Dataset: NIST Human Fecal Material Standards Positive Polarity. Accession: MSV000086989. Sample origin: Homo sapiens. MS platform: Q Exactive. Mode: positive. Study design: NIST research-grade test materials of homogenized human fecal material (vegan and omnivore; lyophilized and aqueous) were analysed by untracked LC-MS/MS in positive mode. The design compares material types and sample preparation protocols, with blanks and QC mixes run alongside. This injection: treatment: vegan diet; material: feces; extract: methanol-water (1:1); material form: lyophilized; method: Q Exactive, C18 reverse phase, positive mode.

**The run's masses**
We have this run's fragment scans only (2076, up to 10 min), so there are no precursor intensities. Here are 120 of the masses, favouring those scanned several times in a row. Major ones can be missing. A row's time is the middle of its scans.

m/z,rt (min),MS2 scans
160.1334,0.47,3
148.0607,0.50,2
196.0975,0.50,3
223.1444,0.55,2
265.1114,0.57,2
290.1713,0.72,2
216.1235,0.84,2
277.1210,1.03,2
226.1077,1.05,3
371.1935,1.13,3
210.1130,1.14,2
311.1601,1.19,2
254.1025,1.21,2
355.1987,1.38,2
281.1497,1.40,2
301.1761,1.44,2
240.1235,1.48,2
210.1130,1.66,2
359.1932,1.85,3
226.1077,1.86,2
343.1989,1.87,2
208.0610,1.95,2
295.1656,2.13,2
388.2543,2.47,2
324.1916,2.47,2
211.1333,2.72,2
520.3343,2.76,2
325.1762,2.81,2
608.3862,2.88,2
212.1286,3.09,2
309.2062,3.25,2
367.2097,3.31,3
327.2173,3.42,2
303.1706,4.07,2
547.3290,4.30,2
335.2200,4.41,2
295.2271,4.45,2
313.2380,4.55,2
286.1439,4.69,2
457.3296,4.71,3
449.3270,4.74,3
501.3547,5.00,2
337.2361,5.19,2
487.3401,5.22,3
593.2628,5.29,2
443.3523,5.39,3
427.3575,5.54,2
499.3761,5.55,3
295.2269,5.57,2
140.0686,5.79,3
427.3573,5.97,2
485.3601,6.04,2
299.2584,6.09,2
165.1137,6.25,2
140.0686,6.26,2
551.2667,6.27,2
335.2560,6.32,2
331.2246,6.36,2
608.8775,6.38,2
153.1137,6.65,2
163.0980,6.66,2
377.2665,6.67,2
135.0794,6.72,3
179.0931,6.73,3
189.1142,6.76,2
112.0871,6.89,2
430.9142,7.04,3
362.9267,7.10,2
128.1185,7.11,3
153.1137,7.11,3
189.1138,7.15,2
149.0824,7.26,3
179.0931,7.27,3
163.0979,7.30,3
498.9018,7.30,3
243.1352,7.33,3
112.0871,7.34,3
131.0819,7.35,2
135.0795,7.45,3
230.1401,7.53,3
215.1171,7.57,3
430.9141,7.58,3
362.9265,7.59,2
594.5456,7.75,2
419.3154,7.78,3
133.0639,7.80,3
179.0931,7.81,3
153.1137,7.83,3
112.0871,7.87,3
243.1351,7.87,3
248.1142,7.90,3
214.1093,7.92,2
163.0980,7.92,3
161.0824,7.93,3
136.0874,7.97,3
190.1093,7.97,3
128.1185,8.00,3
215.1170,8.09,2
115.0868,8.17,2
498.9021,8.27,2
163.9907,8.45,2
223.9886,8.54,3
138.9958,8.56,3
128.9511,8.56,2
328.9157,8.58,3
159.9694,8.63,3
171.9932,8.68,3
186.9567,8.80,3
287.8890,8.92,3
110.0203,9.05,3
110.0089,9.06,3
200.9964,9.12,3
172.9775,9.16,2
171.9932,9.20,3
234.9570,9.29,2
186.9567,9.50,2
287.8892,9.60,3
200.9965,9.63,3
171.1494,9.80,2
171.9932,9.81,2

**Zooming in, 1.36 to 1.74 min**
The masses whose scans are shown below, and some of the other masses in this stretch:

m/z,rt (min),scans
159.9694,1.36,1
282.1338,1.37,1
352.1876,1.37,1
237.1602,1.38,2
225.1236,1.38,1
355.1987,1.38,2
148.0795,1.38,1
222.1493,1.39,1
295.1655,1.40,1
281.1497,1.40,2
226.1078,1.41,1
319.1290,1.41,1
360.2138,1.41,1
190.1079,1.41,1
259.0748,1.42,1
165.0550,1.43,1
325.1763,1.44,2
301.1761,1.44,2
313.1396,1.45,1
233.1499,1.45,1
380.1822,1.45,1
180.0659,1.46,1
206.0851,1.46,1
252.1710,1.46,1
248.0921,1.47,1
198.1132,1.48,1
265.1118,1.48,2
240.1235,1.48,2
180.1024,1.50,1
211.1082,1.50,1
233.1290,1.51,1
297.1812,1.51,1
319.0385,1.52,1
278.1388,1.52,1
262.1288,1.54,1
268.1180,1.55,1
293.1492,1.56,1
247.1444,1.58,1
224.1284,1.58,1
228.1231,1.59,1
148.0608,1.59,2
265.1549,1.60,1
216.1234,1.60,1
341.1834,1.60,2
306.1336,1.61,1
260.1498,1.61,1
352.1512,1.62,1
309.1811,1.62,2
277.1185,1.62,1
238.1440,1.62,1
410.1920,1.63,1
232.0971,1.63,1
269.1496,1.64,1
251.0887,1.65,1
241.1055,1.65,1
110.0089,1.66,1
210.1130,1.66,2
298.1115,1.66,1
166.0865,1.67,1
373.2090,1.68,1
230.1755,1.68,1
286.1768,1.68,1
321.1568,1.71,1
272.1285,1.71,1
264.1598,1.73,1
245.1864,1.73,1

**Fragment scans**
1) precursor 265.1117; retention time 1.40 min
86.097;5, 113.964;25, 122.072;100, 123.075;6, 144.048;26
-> Composition C12H17N4OS+; not identified further.
Peak formulas, by exact mass:
86.097: C5H12N+
122.072: C6H8N3+
144.048: C6H10NOS+

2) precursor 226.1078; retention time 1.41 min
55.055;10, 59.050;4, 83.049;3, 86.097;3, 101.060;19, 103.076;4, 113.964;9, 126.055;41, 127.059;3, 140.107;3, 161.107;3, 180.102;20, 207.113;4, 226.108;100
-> Ion C11H16NO4+, likely [M+H]+ of C11H15NO4; structure open.
Ranked candidates for C11H15NO4 [M+H]+:
5-(3-hydroxy-2-methyl-4-oxo-1-pyridinyl)pentanoic acid, Cc1c(O)c(=O)ccn1CCCCC(=O)O (0.16)
other (0.84)
Peak formulas, by exact mass:
55.055: C4H7+
59.050: C3H7O+
83.049: C5H7O+
86.097: C5H12N+
101.060: C5H9O2+
103.076: C5H11O2+
126.055: C6H8NO2+
140.107: C8H14NO+ (C3H2O3 lost)
180.102: C10H14NO2+ (CH2O2 lost)
226.108: C11H16NO4+ (precursor)

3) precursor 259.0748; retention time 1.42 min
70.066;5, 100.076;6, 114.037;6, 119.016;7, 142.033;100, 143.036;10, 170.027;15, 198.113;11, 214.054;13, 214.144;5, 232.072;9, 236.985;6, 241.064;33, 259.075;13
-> Best formula C10H14N2O4S as [M+H]+; not identified further.
Peak formulas, by exact mass:
70.066: C4H8N+
100.076: C5H10NO+
114.037: C5H8NS+
119.016: C4H7O2S+
142.033: C6H8NOS+
170.027: C7H8NO2S+ (C3H7NO2 lost)
214.054: C9H12NO3S+ (CH3NO lost)
241.064: C10H13N2O3S+ (H2O lost)
259.075: C10H15N2O4S+ (precursor)

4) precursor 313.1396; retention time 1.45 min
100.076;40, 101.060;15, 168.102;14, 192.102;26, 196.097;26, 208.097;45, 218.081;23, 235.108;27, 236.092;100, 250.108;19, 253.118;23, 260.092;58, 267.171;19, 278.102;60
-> Ion C14H21N2O6+, likely [M+H]+ of C14H20N2O6; structure open.
Peak formulas, by exact mass:
100.076: C5H10NO+
101.060: C5H9O2+
168.102: C9H14NO2+
192.102: C11H14NO2+
196.097: C10H14NO3+
208.097: C11H14NO3+
218.081: C12H12NO3+
235.108: C12H15N2O3+ (C2H6O3 lost)
236.092: C12H14NO4+ (C2H7NO2 lost)
250.108: C13H16NO4+ (CH5NO2 lost)
253.118: C12H17N2O4+ (C2H4O2 lost)
260.092: C14H14NO4+ (2 H2O + NH3 lost)
278.102: C14H16NO5+ (H2O + NH3 lost)

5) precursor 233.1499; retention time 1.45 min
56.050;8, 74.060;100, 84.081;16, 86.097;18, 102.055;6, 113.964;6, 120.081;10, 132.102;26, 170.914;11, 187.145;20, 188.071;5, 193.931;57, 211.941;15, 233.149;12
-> Ion C10H21N2O4+, likely [M+H]+ of C10H20N2O4; structure open. Class: Carboxylic acids and derivatives.
Ranked candidates for C10H20N2O4 [M+H]+:
Threonylleucine, CC(C)CC(NC(=O)C(N)C(C)O)C(=O)O (0.17)
Thr-Ile, CCC(C)C(NC(=O)C(N)C(C)O)C(=O)O (0.05)
other (0.78)
Peak formulas, by exact mass:
56.050: C3H6N+
74.060: C3H8NO+
84.081: C5H10N+
86.097: C5H12N+
102.055: C4H8NO2+
120.081: C8H10N+
132.102: C6H14NO2+
187.145: C9H19N2O2+ (CH2O2 lost)
233.149: C10H21N2O4+ (precursor)

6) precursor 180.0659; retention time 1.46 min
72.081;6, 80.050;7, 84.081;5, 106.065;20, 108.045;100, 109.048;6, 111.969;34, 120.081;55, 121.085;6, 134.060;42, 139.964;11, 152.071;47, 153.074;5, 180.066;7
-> Composition C9H10NO3+; not identified further.
Ranked candidates:
2-[2-formyl-5-(hydroxymethyl)pyrrol-1-yl]propanoic acid, CC(C(=O)O)n1c(C=O)ccc1CO as [M+H-H2O]+ (in silico) (0.12)
CC1C(=O)OCc2ccc(C=O)n21 as [M+H]+ (0.08)
other (0.80)
Peak formulas, by exact mass:
80.050: C5H6N+
106.065: C7H8N+ (C2H2O3 lost)
108.045: C6H6NO+ (C3H4O2 lost)
134.060: C8H8NO+ (CH2O2 lost)
152.071: C8H10NO2+ (CO lost)
180.066: C9H10NO3+ (precursor)

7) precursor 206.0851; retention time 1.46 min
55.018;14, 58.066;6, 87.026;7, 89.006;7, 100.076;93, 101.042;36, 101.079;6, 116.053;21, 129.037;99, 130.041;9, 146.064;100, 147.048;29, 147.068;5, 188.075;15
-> Ion C8H16NO3S+, likely [M+H]+ of C8H15NO3S; structure open. Class: Carboxylic acids and derivatives.
Ranked candidates for C8H15NO3S [M+H]+:
3-[(2R)-2-acetamidopropyl]sulfanylpropanoic acid, CC(=O)NC(C)CSCCC(=O)O (0.12)
3-(3-acetamidopropylsulfanyl)propanoic acid, CC(=O)NCCCSCCC(=O)O (0.08)
other (0.80)
Peak formulas, by exact mass:
55.018: C3H3O+
58.066: C3H8N+
87.026: C4H7S+
89.006: C3H5OS+
100.076: C5H10NO+
101.042: C5H9S+
116.053: C5H10NS+ (C3H6O3 lost)
129.037: C6H9OS+ (C2H7NO2 lost)
146.064: C6H12NOS+ (C2H4O2 lost)
147.048: C6H11O2S+ (C2H5NO lost)
188.075: C8H14NO2S+ (H2O lost)

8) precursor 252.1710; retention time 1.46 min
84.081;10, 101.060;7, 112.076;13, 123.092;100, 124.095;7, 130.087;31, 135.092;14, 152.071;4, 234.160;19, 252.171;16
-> Composition C13H22N3O2+; not identified further.
Peak formulas, by exact mass:
84.081: C5H10N+
101.060: C5H9O2+
112.076: C6H10NO+
123.092: C7H11N2+
130.087: C6H12NO2+
135.092: C8H11N2+
152.071: C8H10NO2+
234.160: C13H20N3O+ (H2O lost)
252.171: C13H22N3O2+ (precursor)

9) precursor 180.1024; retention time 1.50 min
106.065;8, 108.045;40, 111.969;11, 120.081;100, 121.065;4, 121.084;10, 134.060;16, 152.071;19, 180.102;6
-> Ion C10H14NO2+, likely [M+H]+ of C10H13NO2; structure open.
Peak formulas, by exact mass:
106.065: C7H8N+ (C3H6O2 lost)
108.045: C6H6NO+ (C4H8O lost)
120.081: C8H10N+ (C2H4O2 lost)
121.065: C8H9O+ (C2H5NO lost)
134.060: C8H8NO+ (C2H6O lost)
152.071: C8H10NO2+ (C2H4 lost)
180.102: C10H14NO2+ (precursor)

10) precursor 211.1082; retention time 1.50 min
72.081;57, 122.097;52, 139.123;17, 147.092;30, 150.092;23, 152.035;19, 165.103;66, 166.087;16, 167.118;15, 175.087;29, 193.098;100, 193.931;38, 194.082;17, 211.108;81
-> Ion C10H15N2O3+, likely [M+H]+ of C10H14N2O3; structure open.
Ranked candidates for C10H14N2O3 [M+H]+:
NCCCCn1c(C=O)ccc1C(=O)O (in silico) (0.17)
other (0.83)
Peak formulas, by exact mass:
72.081: C4H10N+
122.097: C8H12N+ (C2H3NO3 lost)
139.123: C8H15N2+ (C2O3 lost)
147.092: C9H11N2+ (CH2O2 + H2O lost)
150.092: C9H12NO+ (CH3NO2 lost)
152.035: C7H6NO3+ (C3H9N lost)
165.103: C9H13N2O+ (CH2O2 lost)
166.087: C9H12NO2+ (CH3NO lost)
167.118: C9H15N2O+ (CO2 lost)
175.087: C10H11N2O+ (2 H2O lost)
193.098: C10H13N2O2+ (H2O lost)
194.082: C10H12NO3+ (NH3 lost)
211.108: C10H15N2O3+ (precursor)

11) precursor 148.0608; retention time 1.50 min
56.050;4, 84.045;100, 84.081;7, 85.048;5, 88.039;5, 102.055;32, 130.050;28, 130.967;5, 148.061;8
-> [M+H]+ of glutamic acid (C5H9NO4); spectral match. NC(CCC(=O)O)C(=O)O A positional isomer or stereoisomer could give the same spectrum. Compound class: Organic acids and derivatives > Carboxylic acids and derivatives.
Peak formulas, by exact mass:
56.050: C3H6N+ (C2H4O4 lost)
84.045: C4H6NO+ (CH2O2 + H2O lost)
102.055: C4H8NO2+ (CH2O2 lost)
130.050: C5H8NO3+ (H2O lost)
148.061: C5H10NO4+ (precursor)

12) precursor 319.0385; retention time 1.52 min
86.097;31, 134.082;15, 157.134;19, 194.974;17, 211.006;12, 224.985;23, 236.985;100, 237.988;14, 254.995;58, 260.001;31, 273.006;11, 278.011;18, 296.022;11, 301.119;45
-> Small ions: 86.097 C5H12N+. Often a marker: 86.097 (leucine or isoleucine immonium); isomers are possible.

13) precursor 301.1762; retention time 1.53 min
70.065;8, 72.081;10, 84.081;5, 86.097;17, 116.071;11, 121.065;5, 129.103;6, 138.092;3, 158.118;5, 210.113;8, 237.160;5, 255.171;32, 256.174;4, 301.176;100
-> Composition C14H25N2O5+; not identified further. Class: Carboxylic acids and derivatives.
Ranked candidates for C14H24N2O5 [M+H]+:
CC(C)CC(NC(C)C(=O)N1CCCC1C(=O)O)C(=O)O (0.11)
other (0.89)
Peak formulas, by exact mass:
70.065: C4H8N+
72.081: C4H10N+
84.081: C5H10N+
86.097: C5H12N+
116.071: C5H10NO2+
121.065: C8H9O+
129.103: C6H13N2O+
138.092: C8H12NO+
158.118: C8H16NO2+
210.113: C11H16NO3+ (C3H9NO2 lost)
237.160: C13H21N2O2+ (CH2O2 + H2O lost)
255.171: C13H23N2O3+ (CH2O2 lost)
301.176: C14H25N2O5+ (precursor)

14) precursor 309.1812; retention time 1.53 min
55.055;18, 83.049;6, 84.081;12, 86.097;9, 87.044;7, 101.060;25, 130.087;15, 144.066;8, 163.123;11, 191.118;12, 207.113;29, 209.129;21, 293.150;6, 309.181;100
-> Composition C16H25N2O4+; not identified further.
Peak formulas, by exact mass:
55.055: C4H7+
83.049: C5H7O+
84.081: C5H10N+
86.097: C5H12N+
87.044: C4H7O2+
101.060: C5H9O2+
130.087: C6H12NO2+
144.066: C6H10NO3+
163.123: C10H15N2+
191.118: C11H15N2O+
207.113: C11H15N2O2+
209.129: C11H17N2O2+
293.150: C15H21N2O4+ (CH4 lost)
309.181: C16H25N2O4+ (precursor)

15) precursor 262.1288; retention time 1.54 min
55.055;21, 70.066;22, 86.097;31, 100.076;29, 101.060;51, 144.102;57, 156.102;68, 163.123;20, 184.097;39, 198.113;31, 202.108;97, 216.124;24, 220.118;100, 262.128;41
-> Ion C11H20NO6+, likely [M+H]+ of C11H19NO6; structure open. Class: Carboxylic acids and derivatives.
Peak formulas, by exact mass:
55.055: C4H7+
70.066: C4H8N+
86.097: C5H12N+
100.076: C5H10NO+
101.060: C5H9O2+
144.102: C7H14NO2+
156.102: C8H14NO2+
184.097: C9H14NO3+ (C2H6O3 lost)
198.113: C10H16NO3+ (CH2O2 + H2O lost)
202.108: C9H16NO4+ (C2H4O2 lost)
216.124: C10H18NO4+ (CH2O2 lost)
220.118: C9H18NO5+ (C2H2O lost)
262.128: C11H20NO6+ (precursor)

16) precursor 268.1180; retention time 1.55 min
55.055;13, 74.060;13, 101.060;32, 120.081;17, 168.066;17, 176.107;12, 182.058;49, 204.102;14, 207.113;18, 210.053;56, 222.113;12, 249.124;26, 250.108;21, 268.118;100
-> Best ion formula, uncertain: C13H18NO5+.
Peak formulas, by exact mass:
55.055: C4H7+
74.060: C3H8NO+
101.060: C5H9O2+
120.081: C8H10N+
168.066: C8H10NO3+
176.107: C11H14NO+ (C2H4O4 lost)
182.058: C9H10O4+•
204.102: C12H14NO2+ (CH2O2 + H2O lost)
210.053: C10H10O5+•
222.113: C12H16NO3+ (CH2O2 lost)
250.108: C13H16NO4+ (H2O lost)
268.118: C13H18NO5+ (precursor)

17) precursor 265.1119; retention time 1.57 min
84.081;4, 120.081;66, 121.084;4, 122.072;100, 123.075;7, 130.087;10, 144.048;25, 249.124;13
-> Composition C12H17N4OS+; not identified further. Class: Diazines.
Peak formulas, by exact mass:
84.081: C5H10N+
120.081: C8H10N+
122.072: C6H8N3+
144.048: C6H10NOS+

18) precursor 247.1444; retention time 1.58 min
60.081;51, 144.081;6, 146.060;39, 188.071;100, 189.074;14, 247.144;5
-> Neutral formula C14H18N2O2 ([M+H]+); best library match Hypaphorine, SMILES C[N+](C)(C)C(Cc1c[nH]c2ccccc12)C(=O)[O-]. (Carboxylic acids and derivatives).
Peak formulas, by exact mass:
60.081: C3H10N+ protonated trimethylamine
144.081: C10H10N+
146.060: C9H8NO+
188.071: C11H10NO2+ (C3H9N lost)
247.144: C14H19N2O2+ (precursor)

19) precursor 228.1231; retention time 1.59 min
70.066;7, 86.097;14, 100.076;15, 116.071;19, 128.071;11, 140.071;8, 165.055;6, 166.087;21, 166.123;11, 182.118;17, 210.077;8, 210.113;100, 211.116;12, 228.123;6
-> Ion C11H18NO4+, likely [M+H]+ of C11H17NO4; structure open.
Peak formulas, by exact mass:
70.066: C4H8N+
86.097: C5H12N+
100.076: C5H10NO+
116.071: C5H10NO2+
128.071: C6H10NO2+
140.071: C7H10NO2+ (C4H8O2 lost)
165.055: C9H9O3+
166.087: C9H12NO2+ (C2H6O2 lost)
166.123: C10H16NO+ (CH2O3 lost)
182.118: C10H16NO2+ (CH2O2 lost)
210.113: C11H16NO3+ (H2O lost)
228.123: C11H18NO4+ (precursor)

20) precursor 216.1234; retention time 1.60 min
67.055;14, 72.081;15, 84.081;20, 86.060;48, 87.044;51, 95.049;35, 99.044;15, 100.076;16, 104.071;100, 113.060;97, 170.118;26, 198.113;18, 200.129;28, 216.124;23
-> Composition C10H18NO4+; not identified further.
Peak formulas, by exact mass:
67.055: C5H7+
72.081: C4H10N+
84.081: C5H10N+
86.060: C4H8NO+
87.044: C4H7O2+
95.049: C6H7O+
99.044: C5H7O2+
100.076: C5H10NO+
104.071: C4H10NO2+
113.060: C6H9O2+
170.118: C9H16NO2+ (CH2O2 lost)
198.113: C10H16NO3+ (H2O lost)
216.124: C10H18NO4+ (precursor)

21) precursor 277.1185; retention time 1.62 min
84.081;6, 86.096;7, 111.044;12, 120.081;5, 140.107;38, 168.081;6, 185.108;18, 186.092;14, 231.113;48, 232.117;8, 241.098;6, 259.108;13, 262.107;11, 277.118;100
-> Ion C14H17N2O4+, likely [M+H]+ of C14H16N2O4; structure open.
Peak formulas, by exact mass:
84.081: C5H10N+
86.096: C5H12N+
111.044: C6H7O2+
120.081: C8H10N+
140.107: C8H14NO+
168.081: C12H10N+
185.108: C12H13N2+ (C2H4O4 lost)
186.092: C12H12NO+ (C2H5NO3 lost)
231.113: C13H15N2O2+ (CH2O2 lost)
241.098: C14H13N2O2+ (2 H2O lost)
259.108: C14H15N2O3+ (H2O lost)
277.118: C14H17N2O4+ (precursor)

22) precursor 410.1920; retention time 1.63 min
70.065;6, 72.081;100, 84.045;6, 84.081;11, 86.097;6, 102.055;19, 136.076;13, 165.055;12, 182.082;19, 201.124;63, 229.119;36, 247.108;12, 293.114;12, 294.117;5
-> Ion C19H28N3O7+, likely [M+H]+ of C19H27N3O7; structure open. Class: Polypeptides.
Ranked candidates for C19H27N3O7 [M+H]+:
Val-Glu-Tyr, CC(C)C(N)C(=O)NC(CCC(=O)O)C(=O)NC(Cc1ccc(O)cc1)C(=O)O (0.44)
Glu-Val-Tyr, CC(C)C(NC(=O)C(N)CCC(=O)O)C(=O)NC(Cc1ccc(O)cc1)C(=O)O (0.05)
other (0.51)
Peak formulas, by exact mass:
70.065: C4H8N+
72.081: C4H10N+
84.045: C4H6NO+
84.081: C5H10N+
86.097: C5H12N+
102.055: C4H8NO2+
136.076: C8H10NO+
165.055: C9H9O3+
182.082: C9H12NO3+
201.124: C9H17N2O3+
229.119: C10H17N2O4+
247.108: C13H15N2O3+
293.114: C14H17N2O5+

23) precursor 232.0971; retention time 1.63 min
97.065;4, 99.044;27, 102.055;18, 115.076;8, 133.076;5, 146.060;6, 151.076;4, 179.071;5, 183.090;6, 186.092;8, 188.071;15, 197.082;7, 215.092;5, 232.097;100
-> Composition C13H14NO3+; not identified further.
Peak formulas, by exact mass:
97.065: C6H9O+
99.044: C5H7O2+
102.055: C4H8NO2+
146.060: C9H8NO+ (C4H6O2 lost)
151.076: C9H11O2+ (C4H3NO lost)
179.071: C10H11O3+ (C3H3N lost)
186.092: C12H12NO+ (CH2O2 lost)
188.071: C11H10NO2+ (C2H4O lost)
232.097: C13H14NO3+ (precursor)

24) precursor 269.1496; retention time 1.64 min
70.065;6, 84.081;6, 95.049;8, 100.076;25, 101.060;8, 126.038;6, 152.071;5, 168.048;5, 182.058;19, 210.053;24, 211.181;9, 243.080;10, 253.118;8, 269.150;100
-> Composition C13H21N2O4+; not identified further. Another ion of the same compound would help confirm this.
Peak formulas, by exact mass:
70.065: C4H8N+
84.081: C5H10N+
95.049: C6H7O+
100.076: C5H10NO+
101.060: C5H9O2+
152.071: C8H10NO2+
182.058: C9H10O4+•
253.118: C12H17N2O4+ (CH4 lost)
269.150: C13H21N2O4+ (precursor)

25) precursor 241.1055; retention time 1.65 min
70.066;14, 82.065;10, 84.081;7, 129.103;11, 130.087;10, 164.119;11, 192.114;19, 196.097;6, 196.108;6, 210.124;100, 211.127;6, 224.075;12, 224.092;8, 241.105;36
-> Small ions: 164.119 C9H14N3+, 130.087 C6H12NO2+, 129.103 C6H13N2O+, 84.081 C5H10N+, 82.065 C5H8N+, 70.066 C4H8N+.

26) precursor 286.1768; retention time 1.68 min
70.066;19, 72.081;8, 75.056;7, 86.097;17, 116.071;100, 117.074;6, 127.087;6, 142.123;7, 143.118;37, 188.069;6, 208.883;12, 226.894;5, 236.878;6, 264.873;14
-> Ion C13H24N3O4+, likely [M+H]+ of C13H23N3O4; structure open. Class: Carboxylic acids and derivatives.
Ranked candidates for C13H23N3O4 [M+H]+:
Ala-Val-Pro, CC(N)C(=O)NC(C(=O)N1CCCC1C(=O)O)C(C)C (0.51)
Val-Ala-Pro, CC(NC(=O)C(N)C(C)C)C(=O)N1CCCC1C(=O)O (0.04)
CC(C)CC(N)C(=O)NCC(=O)N1CCCC1C(=O)O (0.04)
other (0.41)
Peak formulas, by exact mass:
70.066: C4H8N+
72.081: C4H10N+
75.056: C2H7N2O+
86.097: C5H12N+
116.071: C5H10NO2+
127.087: C6H11N2O+
142.123: C8H16NO+
143.118: C7H15N2O+

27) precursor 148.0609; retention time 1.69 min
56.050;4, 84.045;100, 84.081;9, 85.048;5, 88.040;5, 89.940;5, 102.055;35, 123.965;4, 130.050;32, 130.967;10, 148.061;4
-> Best structure, with high confidence: glutamic acid, NC(CCC(=O)O)C(=O)O (C5H9NO4, [M+H]+). Class: Carboxylic acids and derivatives.
Ranked candidates for C5H9NO4 [M+H]+:
glutamic acid, NC(CCC(=O)O)C(=O)O (0.92)
other (0.08)
Peak formulas, by exact mass:
56.050: C3H6N+ (C2H4O4 lost)
84.045: C4H6NO+ (CH2O2 + H2O lost)
88.040: C3H6NO2+ (C2H4O2 lost)
102.055: C4H8NO2+ (CH2O2 lost)
130.050: C5H8NO3+ (H2O lost)
148.061: C5H10NO4+ (precursor)

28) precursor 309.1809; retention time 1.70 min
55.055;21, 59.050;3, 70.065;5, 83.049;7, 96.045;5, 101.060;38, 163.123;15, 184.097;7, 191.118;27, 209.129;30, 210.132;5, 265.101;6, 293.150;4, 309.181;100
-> Composition C16H25N2O4+; not identified further.
Peak formulas, by exact mass:
55.055: C4H7+
59.050: C3H7O+
70.065: C4H8N+
83.049: C5H7O+
96.045: C5H6NO+
101.060: C5H9O2+
163.123: C10H15N2+
184.097: C9H14NO3+
191.118: C11H15N2O+
209.129: C11H17N2O2+
293.150: C15H21N2O4+ (CH4 lost)
309.181: C16H25N2O4+ (precursor)

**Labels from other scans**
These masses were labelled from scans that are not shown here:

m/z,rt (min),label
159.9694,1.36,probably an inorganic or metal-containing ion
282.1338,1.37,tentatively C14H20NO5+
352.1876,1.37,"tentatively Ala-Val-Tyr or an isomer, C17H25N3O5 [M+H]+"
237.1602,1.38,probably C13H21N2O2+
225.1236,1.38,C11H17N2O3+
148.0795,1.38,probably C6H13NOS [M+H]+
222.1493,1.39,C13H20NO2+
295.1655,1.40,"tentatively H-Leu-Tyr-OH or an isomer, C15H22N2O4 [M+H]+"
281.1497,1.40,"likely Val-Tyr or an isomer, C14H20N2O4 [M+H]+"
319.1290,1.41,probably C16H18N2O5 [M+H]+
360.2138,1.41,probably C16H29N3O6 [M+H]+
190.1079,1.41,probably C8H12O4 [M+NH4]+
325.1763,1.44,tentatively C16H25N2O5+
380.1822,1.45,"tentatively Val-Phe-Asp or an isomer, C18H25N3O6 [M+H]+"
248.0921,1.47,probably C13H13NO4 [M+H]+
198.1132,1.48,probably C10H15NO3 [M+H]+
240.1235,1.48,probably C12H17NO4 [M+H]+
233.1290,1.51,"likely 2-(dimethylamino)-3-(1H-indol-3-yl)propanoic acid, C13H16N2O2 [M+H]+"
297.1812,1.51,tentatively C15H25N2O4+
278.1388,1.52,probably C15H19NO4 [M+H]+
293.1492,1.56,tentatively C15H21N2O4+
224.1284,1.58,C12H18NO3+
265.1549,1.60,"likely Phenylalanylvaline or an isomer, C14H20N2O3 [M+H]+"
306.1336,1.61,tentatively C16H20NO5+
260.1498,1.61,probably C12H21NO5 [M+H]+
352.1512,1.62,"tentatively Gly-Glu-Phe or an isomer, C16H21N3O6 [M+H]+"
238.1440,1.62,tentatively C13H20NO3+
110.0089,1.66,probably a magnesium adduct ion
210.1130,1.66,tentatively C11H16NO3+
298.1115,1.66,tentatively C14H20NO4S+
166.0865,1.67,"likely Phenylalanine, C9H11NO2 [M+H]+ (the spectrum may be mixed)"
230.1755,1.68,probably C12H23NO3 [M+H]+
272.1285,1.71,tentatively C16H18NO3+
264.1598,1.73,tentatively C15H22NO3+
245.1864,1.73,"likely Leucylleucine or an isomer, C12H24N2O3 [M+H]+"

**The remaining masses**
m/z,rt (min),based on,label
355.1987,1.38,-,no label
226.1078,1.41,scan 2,probably C11H15NO4 [M+H]+
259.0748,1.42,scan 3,probably C10H14N2O4S [M+H]+
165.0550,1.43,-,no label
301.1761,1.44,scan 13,C14H25N2O5+
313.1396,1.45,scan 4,probably C14H20N2O6 [M+H]+
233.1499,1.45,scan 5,probably C10H20N2O4 [M+H]+
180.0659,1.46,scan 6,C9H10NO3+
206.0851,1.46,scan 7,probably C8H15NO3S [M+H]+
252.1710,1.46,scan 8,C13H22N3O2+
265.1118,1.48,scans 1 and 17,C12H17N4OS+
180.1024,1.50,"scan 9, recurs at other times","probably C10H13NO2 [M+H]+ (perhaps background, or a peak's tail)"
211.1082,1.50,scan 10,probably C10H14N2O3 [M+H]+
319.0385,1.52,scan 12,no label
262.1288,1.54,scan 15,probably C11H19NO6 [M+H]+
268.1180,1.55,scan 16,tentatively C13H18NO5+
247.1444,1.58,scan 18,"putatively Hypaphorine, C14H18N2O2 [M+H]+"
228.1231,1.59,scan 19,probably C11H17NO4 [M+H]+
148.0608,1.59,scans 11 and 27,"putatively glutamic acid, C5H9NO4 [M+H]+"
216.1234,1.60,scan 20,C10H18NO4+
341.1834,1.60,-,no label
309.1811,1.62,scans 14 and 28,C16H25N2O4+
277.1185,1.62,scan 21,probably C14H16N2O4 [M+H]+
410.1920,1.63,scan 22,probably C19H27N3O7 [M+H]+
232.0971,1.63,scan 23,C13H14NO3+
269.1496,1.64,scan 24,probably C13H21N2O4+
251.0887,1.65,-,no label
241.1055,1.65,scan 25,no label
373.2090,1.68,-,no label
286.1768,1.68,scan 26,probably C13H23N3O4 [M+H]+
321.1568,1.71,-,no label